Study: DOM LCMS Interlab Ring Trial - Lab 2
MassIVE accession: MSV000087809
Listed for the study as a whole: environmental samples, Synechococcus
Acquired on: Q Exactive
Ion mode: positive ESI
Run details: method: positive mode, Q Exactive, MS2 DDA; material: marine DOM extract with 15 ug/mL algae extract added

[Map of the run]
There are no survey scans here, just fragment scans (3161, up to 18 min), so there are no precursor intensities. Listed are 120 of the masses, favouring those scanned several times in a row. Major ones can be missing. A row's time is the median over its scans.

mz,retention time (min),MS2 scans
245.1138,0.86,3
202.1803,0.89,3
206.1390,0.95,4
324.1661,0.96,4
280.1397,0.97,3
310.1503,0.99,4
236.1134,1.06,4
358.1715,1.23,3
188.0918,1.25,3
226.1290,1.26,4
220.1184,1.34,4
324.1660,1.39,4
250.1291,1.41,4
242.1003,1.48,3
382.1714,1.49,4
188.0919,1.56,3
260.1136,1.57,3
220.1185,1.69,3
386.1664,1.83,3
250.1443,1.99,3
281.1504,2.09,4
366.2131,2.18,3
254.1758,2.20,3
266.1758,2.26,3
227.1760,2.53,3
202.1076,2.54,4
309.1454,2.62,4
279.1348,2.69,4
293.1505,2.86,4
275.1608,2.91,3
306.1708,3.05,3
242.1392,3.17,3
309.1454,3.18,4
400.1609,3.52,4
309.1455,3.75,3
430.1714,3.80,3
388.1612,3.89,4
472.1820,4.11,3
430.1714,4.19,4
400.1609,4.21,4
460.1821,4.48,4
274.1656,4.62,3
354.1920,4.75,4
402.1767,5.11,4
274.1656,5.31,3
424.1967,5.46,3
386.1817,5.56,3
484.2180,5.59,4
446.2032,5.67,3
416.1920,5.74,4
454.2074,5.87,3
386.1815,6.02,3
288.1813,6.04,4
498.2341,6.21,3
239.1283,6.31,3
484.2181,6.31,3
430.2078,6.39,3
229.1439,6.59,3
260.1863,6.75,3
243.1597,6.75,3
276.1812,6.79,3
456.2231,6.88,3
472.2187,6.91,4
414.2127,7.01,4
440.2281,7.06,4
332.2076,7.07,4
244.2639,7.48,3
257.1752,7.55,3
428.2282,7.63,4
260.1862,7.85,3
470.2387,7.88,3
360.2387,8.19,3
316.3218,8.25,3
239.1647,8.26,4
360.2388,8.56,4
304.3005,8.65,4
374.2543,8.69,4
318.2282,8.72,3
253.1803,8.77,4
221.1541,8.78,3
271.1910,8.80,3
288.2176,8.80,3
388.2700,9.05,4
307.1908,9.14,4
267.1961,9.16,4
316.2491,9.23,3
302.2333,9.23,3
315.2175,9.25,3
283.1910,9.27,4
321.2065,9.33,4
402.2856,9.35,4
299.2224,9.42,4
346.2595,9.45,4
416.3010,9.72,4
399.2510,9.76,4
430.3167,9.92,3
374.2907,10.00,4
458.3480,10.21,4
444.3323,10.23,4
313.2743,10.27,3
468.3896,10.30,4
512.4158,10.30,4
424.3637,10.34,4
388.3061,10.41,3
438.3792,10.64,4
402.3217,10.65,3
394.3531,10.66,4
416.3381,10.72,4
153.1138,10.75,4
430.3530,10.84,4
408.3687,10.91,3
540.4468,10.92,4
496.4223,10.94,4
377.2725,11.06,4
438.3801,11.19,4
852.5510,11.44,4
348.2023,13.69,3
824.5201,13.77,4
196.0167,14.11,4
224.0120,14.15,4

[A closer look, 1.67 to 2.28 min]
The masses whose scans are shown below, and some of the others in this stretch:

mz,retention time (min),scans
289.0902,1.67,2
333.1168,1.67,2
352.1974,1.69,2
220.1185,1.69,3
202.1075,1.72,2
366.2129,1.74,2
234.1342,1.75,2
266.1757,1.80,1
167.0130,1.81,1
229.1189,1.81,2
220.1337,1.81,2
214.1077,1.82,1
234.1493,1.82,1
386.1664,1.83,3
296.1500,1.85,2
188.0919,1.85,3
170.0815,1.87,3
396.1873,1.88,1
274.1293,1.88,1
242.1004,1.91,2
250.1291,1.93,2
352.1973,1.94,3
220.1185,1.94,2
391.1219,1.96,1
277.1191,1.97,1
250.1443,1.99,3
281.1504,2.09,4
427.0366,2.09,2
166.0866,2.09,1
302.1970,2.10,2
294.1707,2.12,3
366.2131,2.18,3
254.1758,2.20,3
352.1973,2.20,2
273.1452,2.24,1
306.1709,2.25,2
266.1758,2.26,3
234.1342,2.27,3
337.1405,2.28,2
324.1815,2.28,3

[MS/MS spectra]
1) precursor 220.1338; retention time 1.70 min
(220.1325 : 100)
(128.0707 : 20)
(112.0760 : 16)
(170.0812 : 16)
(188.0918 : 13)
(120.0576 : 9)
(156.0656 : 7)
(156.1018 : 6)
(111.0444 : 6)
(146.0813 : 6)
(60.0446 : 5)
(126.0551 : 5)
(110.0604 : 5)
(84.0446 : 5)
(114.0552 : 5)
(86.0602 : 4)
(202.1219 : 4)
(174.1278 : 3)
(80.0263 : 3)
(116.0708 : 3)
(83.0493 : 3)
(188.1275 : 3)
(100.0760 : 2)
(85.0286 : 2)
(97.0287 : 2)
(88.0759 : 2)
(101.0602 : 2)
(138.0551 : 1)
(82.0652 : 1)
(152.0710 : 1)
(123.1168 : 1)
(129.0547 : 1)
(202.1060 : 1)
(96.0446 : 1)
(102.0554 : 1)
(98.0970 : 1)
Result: Losses from the precursor: H2O to 202.1219, CH2O2 to 174.1278. Fragment formulas: 156.1018 C8H14NO2+, 128.0707 C6H10NO2+, 126.0551 C6H8NO2+, 112.0760 C6H10NO+, 111.0444 C6H7O2+, 60.0446 C2H6NO+. Ion C13H18NO2+, likely [M+H]+ of C13H17NO2; structure open. Confidence 0.78.

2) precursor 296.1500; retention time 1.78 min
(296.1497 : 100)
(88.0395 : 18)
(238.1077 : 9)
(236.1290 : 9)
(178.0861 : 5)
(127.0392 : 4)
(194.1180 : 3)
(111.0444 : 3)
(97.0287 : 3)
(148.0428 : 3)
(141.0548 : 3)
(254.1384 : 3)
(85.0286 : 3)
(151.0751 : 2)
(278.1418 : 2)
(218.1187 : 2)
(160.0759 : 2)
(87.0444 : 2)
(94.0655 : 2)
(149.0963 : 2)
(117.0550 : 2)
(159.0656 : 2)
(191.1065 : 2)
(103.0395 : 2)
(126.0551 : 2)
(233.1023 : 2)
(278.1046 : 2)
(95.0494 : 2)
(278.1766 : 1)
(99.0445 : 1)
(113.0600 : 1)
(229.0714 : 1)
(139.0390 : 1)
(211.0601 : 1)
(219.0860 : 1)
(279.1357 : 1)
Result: Assigned product ions: 238.1077 C12H16NO4+, 236.1290 C13H18NO3+, 194.1180 C11H16NO2+, 178.0861 C10H12NO2+, 127.0392 C6H7O3+, 88.0395 C3H6NO2+. Composition C15H22NO5+; not identified further. Confidence 0.99.

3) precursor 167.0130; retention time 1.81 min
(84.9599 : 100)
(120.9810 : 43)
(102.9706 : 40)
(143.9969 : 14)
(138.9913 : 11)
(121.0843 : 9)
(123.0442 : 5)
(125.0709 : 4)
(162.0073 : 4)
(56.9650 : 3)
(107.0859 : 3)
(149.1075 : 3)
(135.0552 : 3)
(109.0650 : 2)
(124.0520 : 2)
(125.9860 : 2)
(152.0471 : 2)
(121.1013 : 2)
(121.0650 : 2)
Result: Likely inorganic or metal-containing ion. Confidence 0.80.

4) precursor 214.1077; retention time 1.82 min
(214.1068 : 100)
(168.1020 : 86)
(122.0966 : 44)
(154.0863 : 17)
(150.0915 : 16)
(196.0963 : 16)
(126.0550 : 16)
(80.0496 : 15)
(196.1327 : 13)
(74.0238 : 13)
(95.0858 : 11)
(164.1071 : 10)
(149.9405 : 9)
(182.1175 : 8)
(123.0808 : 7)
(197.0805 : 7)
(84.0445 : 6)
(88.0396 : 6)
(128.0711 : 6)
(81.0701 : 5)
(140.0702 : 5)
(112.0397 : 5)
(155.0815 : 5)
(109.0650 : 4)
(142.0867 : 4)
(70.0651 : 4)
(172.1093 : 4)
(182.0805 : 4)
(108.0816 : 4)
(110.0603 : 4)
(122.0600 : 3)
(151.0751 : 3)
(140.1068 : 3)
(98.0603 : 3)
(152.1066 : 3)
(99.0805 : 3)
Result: Neutral losses: H2O (water) to 196.0963, CH2O2 (formic acid (or H2O + CO)) to 168.1020, C2H4O2 (acetic acid) to 154.0863. [M+H]+ of C10H15NO4. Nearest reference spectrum kainic acid, C=C(C)C1CNC(C(=O)O)C1CC(=O)O; the fit is partial, so an isomer is as likely. Class: Organic acids and derivatives / Carboxylic acids and derivatives.

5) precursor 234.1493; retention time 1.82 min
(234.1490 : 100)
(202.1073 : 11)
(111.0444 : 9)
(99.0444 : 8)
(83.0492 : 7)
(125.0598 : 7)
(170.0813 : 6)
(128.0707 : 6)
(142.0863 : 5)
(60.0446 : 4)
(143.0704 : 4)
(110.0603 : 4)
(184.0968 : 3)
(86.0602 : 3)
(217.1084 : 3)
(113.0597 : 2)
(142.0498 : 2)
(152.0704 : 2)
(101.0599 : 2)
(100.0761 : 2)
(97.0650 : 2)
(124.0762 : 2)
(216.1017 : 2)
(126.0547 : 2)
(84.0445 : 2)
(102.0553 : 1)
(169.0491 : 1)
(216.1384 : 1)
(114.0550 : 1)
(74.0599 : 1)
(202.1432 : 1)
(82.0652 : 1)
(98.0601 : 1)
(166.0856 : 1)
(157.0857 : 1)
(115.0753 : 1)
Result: Losses from the precursor: H2O to 216.1384, C5H8 to 166.0856. Tentative composition C14H20NO2+. This ion alone may not settle the call. Confidence 0.59.

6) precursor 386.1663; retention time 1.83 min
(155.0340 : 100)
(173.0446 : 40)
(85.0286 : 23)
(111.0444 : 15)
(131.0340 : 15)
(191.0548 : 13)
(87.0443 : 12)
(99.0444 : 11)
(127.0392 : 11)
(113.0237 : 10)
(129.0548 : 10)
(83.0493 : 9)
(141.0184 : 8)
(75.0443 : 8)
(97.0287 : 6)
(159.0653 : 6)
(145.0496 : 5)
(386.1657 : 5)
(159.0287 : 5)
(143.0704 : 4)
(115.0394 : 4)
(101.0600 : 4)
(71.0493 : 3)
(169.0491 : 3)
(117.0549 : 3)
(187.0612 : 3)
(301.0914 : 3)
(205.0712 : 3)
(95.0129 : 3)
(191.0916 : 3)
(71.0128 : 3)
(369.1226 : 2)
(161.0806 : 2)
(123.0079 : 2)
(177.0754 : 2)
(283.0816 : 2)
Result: Peaks explained: 173.0446 C7H9O5+, 155.0340 C7H7O4+, 85.0286 C4H5O2+. Ion C14H28NO11+, likely [M+NH4]+ of C14H24O11; structure open. Confidence 1.00. Likely class: Organooxygen compounds.

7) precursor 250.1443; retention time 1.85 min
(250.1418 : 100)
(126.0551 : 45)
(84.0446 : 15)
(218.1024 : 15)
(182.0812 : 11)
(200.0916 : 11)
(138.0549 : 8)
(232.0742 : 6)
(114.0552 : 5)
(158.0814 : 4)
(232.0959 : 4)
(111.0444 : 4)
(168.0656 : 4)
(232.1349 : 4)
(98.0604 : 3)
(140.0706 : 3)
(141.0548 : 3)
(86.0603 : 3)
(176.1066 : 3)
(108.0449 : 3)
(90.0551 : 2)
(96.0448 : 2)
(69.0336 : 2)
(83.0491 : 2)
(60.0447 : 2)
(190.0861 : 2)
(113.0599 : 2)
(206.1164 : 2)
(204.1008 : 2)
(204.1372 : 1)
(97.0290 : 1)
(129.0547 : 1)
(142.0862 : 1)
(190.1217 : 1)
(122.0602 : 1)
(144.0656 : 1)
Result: Losses from the precursor: C5H8 to 182.0812. Small ions: 158.0814 C7H12NO3+, 138.0549 C7H8NO2+, 126.0551 C6H8NO2+, 114.0552 C5H8NO2+, 84.0446 C4H6NO+.

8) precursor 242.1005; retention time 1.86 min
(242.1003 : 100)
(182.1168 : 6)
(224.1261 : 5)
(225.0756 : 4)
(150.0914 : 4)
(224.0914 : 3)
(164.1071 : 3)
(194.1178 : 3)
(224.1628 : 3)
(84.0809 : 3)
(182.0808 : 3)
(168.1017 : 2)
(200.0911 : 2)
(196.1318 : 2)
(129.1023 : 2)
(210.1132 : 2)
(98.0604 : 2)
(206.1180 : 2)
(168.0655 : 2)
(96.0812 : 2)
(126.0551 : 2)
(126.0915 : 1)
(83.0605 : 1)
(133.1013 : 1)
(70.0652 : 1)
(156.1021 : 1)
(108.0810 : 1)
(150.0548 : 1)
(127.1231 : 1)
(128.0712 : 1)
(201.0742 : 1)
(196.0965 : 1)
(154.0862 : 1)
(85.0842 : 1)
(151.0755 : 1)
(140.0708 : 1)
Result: Composition C9H17NNaO5+; not identified further. This ion alone may not settle the call.

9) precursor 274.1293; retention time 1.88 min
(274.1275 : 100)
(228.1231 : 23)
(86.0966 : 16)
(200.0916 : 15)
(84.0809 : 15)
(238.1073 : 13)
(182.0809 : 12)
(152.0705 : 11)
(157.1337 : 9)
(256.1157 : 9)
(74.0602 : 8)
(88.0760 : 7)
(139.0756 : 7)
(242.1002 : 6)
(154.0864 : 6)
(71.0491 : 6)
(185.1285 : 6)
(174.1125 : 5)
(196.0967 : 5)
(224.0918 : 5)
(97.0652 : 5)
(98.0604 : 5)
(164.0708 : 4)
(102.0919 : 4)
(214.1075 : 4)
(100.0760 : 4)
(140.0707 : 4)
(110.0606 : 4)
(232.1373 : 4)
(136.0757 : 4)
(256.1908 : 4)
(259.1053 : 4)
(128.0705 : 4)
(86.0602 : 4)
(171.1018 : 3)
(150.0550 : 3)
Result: Assigned ions: 228.1231 C11H18NO4+, 200.0916 C9H14NO4+, 86.0966 C5H12N+, 84.0809 C5H10N+. Ion C12H20NO6+, likely [M+H]+ of C12H19NO6; structure open. Confidence 0.86. Likely class: Carboxylic acids and derivatives.

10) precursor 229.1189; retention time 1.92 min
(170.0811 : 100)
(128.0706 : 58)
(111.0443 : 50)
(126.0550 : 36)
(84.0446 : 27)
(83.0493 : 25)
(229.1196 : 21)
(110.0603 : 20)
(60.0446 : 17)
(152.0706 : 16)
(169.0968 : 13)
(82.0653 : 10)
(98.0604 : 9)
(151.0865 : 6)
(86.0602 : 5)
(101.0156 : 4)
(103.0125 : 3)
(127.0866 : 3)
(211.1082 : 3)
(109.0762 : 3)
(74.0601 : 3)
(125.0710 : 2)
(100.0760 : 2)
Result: Assigned ions: 170.0811 C8H12NO3+, 128.0706 C6H10NO2+, 126.0550 C6H8NO2+, 111.0443 C6H7O2+. Composition C10H17N2O4+; not identified further. Confidence 1.00.
Ranked candidates for C10H18N2O5 [M+H-H2O]+: CC(=O)NC1C(O)OC(C)C(O)C1NC(C)=O, p=0.07; 2,4-diacetamido-2,4,6-trideoxy-altrose, CC(=O)NC1C(C)OC(O)C(NC(C)=O)C1O, p=0.05; not listed, p=0.88

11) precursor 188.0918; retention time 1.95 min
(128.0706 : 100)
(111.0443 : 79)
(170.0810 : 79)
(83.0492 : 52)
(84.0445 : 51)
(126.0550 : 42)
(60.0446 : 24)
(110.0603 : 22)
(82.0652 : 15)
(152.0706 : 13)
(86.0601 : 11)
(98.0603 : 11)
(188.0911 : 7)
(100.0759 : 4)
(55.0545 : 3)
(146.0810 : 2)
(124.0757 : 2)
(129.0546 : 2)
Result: Peaks explained: 170.0810 C8H12NO3+, 128.0706 C6H10NO2+, 111.0443 C6H7O2+, 83.0492 C5H7O+. Composition C8H14NO4+; not identified further. Confidence 1.00. Likely class: Organooxygen compounds.

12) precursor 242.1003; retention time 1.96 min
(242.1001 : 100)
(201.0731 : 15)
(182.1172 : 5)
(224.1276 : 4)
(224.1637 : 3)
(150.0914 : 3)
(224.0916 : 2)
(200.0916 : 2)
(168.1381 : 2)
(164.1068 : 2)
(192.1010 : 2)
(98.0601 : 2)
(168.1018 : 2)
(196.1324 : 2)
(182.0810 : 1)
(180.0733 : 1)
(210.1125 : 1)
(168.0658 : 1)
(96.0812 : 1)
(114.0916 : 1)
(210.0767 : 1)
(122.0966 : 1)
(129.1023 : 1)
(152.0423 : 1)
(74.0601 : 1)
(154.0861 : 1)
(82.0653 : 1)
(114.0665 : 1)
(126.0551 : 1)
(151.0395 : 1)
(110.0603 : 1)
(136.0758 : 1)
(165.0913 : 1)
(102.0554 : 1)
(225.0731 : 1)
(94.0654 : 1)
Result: Ion C9H17NNaO5+, likely [M+Na]+ of C9H17NO5; structure open. Confidence 0.93. Likely class: Organooxygen compounds. This ion alone may not settle the call.

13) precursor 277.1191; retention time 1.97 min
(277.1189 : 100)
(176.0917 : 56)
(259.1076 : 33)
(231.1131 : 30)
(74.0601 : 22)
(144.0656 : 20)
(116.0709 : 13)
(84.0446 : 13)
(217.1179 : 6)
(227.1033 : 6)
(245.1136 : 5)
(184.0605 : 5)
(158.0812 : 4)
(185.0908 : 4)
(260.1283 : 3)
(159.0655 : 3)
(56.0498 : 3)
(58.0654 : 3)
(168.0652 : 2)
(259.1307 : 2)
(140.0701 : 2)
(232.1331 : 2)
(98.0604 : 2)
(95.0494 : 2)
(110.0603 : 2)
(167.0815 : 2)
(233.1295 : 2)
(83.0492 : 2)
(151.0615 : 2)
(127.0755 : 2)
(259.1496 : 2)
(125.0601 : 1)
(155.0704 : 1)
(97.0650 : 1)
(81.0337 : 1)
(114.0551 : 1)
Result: Losses from the precursor: H2O to 259.1076, CH2O2 to 231.1131. Assigned product ions: 259.1076 C14H15N2O3+, 231.1131 C13H15N2O2+, 144.0656 C6H10NO3+, 74.0601 C3H8NO+. Composition C14H17N2O4+; not identified further. Confidence 0.99.

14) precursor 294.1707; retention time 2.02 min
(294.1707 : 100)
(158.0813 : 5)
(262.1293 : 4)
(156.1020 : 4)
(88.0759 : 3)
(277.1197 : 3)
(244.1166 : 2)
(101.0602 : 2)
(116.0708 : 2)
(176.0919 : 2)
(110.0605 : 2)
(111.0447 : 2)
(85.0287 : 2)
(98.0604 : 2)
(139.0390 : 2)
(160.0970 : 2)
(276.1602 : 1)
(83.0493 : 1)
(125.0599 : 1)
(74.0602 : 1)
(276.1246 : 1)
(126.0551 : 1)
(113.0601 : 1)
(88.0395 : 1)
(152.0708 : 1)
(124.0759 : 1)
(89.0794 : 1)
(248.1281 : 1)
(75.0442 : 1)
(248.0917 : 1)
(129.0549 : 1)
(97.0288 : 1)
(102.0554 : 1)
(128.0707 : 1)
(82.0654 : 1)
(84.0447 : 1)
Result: Losses from the precursor: H2O to 276.1602, C2H6O to 248.1281. Assigned product ions: 176.0919 C7H14NO4+, 158.0813 C7H12NO3+, 156.1020 C8H14NO2+, 116.0708 C5H10NO2+, 101.0602 C5H9O2+, 88.0759 C4H10NO+. Tentative composition C16H24NO4+. Confidence 0.52.

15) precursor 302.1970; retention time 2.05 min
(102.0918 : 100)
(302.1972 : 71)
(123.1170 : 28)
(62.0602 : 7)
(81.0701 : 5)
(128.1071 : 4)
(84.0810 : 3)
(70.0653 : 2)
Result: Peaks explained: 123.1170 C9H15+, 102.0918 C5H12NO+, 81.0701 C6H9+, 62.0602 C2H8NO+. [M+H]+ of C15H27NO5; best candidate, uncertain: CC1(C)CC(OC(=O)CCC(=O)O)CC(C)(C)N1CCO. Confidence 0.65.
Ranked candidates for C15H27NO5 [M+H]+: CC1(C)CC(OC(=O)CCC(=O)O)CC(C)(C)N1CCO, p=0.65; CC1(C)CC(O)CC(C)(C)N1CCOC(=O)CCC(=O)O, p=0.05; CCON1C(C)(C)CC(OC(=O)CCC(=O)O)CC1(C)C, p=0.04; CC(O)N1C(C)(C)CC(OC(=O)CCC(=O)O)CC1(C)C, p=0.03; not listed, p=0.23

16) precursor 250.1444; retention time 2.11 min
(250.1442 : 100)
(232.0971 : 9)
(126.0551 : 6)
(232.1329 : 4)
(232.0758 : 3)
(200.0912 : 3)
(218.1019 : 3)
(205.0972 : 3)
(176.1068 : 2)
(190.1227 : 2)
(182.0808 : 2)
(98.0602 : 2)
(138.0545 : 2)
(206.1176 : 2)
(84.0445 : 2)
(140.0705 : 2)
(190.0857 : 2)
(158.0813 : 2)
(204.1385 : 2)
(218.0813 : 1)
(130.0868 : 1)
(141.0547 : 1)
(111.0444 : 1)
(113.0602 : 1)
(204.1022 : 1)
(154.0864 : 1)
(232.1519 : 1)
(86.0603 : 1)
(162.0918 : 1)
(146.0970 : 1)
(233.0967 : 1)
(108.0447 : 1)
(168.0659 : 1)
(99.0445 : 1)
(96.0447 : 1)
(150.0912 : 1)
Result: Losses from the precursor: H2O to 232.1329, CH2O2 to 204.1385, C2H4O2 to 190.1227, C5H8 to 182.0808. Fragments: 232.1329 C14H18NO2+, 176.1068 C11H14NO+, 126.0551 C6H8NO2+. Composition C14H20NO3+; not identified further. Confidence 1.00.

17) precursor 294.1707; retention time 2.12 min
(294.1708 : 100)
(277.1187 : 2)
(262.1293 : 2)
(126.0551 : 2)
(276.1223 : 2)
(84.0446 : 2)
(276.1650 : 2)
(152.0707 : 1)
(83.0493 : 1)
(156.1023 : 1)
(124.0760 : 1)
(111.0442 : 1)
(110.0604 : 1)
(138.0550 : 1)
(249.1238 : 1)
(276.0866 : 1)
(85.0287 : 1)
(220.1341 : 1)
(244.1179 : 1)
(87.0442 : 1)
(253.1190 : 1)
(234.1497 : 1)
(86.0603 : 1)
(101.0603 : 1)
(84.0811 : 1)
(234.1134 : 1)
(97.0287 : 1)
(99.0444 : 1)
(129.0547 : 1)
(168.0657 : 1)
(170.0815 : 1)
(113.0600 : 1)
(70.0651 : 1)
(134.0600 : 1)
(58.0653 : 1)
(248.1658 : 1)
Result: Losses from the precursor: CH2O2 to 248.1658, C2H4O2 to 234.1497. Fragment formulas: 152.0707 C8H10NO2+, 126.0551 C6H8NO2+, 84.0446 C4H6NO+, 83.0493 C5H7O+. Tentative composition C16H24NO4+. Confidence 0.80.

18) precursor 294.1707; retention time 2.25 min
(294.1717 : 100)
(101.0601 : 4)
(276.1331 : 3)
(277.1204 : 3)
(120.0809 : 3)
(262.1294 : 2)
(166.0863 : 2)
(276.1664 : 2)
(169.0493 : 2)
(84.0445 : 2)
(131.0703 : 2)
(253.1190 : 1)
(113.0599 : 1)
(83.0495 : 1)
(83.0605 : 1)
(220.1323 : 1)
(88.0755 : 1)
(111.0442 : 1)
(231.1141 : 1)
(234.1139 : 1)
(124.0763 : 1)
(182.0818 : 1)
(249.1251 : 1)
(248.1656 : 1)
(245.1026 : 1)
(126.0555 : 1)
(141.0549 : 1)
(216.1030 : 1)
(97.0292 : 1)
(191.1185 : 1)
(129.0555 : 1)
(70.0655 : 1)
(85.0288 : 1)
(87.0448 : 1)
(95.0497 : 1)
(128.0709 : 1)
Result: Losses from the precursor: CH2O2 to 248.1656. Fragments: 169.0493 C8H9O4+, 166.0863 C9H12NO2+, 120.0809 C8H10N+, 101.0601 C5H9O2+. Tentative composition C16H24NO4+. Confidence 0.51.

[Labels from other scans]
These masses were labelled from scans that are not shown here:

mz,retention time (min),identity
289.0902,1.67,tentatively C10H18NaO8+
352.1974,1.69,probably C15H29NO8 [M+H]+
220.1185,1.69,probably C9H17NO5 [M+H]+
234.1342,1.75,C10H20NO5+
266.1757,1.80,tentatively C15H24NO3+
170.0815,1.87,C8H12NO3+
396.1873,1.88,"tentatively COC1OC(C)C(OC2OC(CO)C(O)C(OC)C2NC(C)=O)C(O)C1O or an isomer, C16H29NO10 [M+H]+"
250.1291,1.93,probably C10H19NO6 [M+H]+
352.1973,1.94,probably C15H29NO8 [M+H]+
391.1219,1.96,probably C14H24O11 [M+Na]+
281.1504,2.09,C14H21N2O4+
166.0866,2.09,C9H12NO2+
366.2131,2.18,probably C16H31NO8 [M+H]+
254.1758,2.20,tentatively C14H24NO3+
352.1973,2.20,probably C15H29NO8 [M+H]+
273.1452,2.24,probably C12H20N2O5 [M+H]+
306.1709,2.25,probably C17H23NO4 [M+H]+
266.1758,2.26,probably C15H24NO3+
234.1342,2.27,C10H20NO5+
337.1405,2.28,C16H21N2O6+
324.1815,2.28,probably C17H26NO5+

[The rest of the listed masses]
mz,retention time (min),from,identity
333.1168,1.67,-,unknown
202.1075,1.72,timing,probably [M+H-H2O]+ of the molecule that gives 220.1185 (C9H17NO5)
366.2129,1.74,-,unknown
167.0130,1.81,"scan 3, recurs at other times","probably an inorganic or metal-containing ion (perhaps background, or a peak's tail)"
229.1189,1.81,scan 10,C10H17N2O4+
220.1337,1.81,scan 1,probably C13H17NO2 [M+H]+
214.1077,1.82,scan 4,"tentatively kainic acid or an isomer, C10H15NO4 [M+H]+"
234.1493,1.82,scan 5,tentatively C14H20NO2+
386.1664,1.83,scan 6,probably C14H24O11 [M+NH4]+
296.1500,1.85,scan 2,C15H22NO5+
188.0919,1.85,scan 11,C8H14NO4+
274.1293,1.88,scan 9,probably C12H19NO6 [M+H]+
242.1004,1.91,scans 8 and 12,probably C9H17NO5 [M+Na]+
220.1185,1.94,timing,probably [M+H]+ of the molecule that gives 242.1004 (C9H17NO5)
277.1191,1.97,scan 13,C14H17N2O4+
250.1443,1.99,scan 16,C14H20NO3+
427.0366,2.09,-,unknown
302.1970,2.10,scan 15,"tentatively CC1(C)CC(OC(=O)CCC(=O)O)CC(C)(C)N1CCO, C15H27NO5 [M+H]+, usually a lab contaminant"
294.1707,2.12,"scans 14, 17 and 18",tentatively C16H24NO4+

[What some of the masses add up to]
- At 1.69 min, 2 masses probably come from one molecule, C9H17NO5: 220.1185 [M+H]+ and 202.1075 [M+H-H2O]+.
- At 1.91 min, 2 masses probably come from one molecule, C9H17NO5: 242.1004 [M+Na]+ and 220.1185 [M+H]+.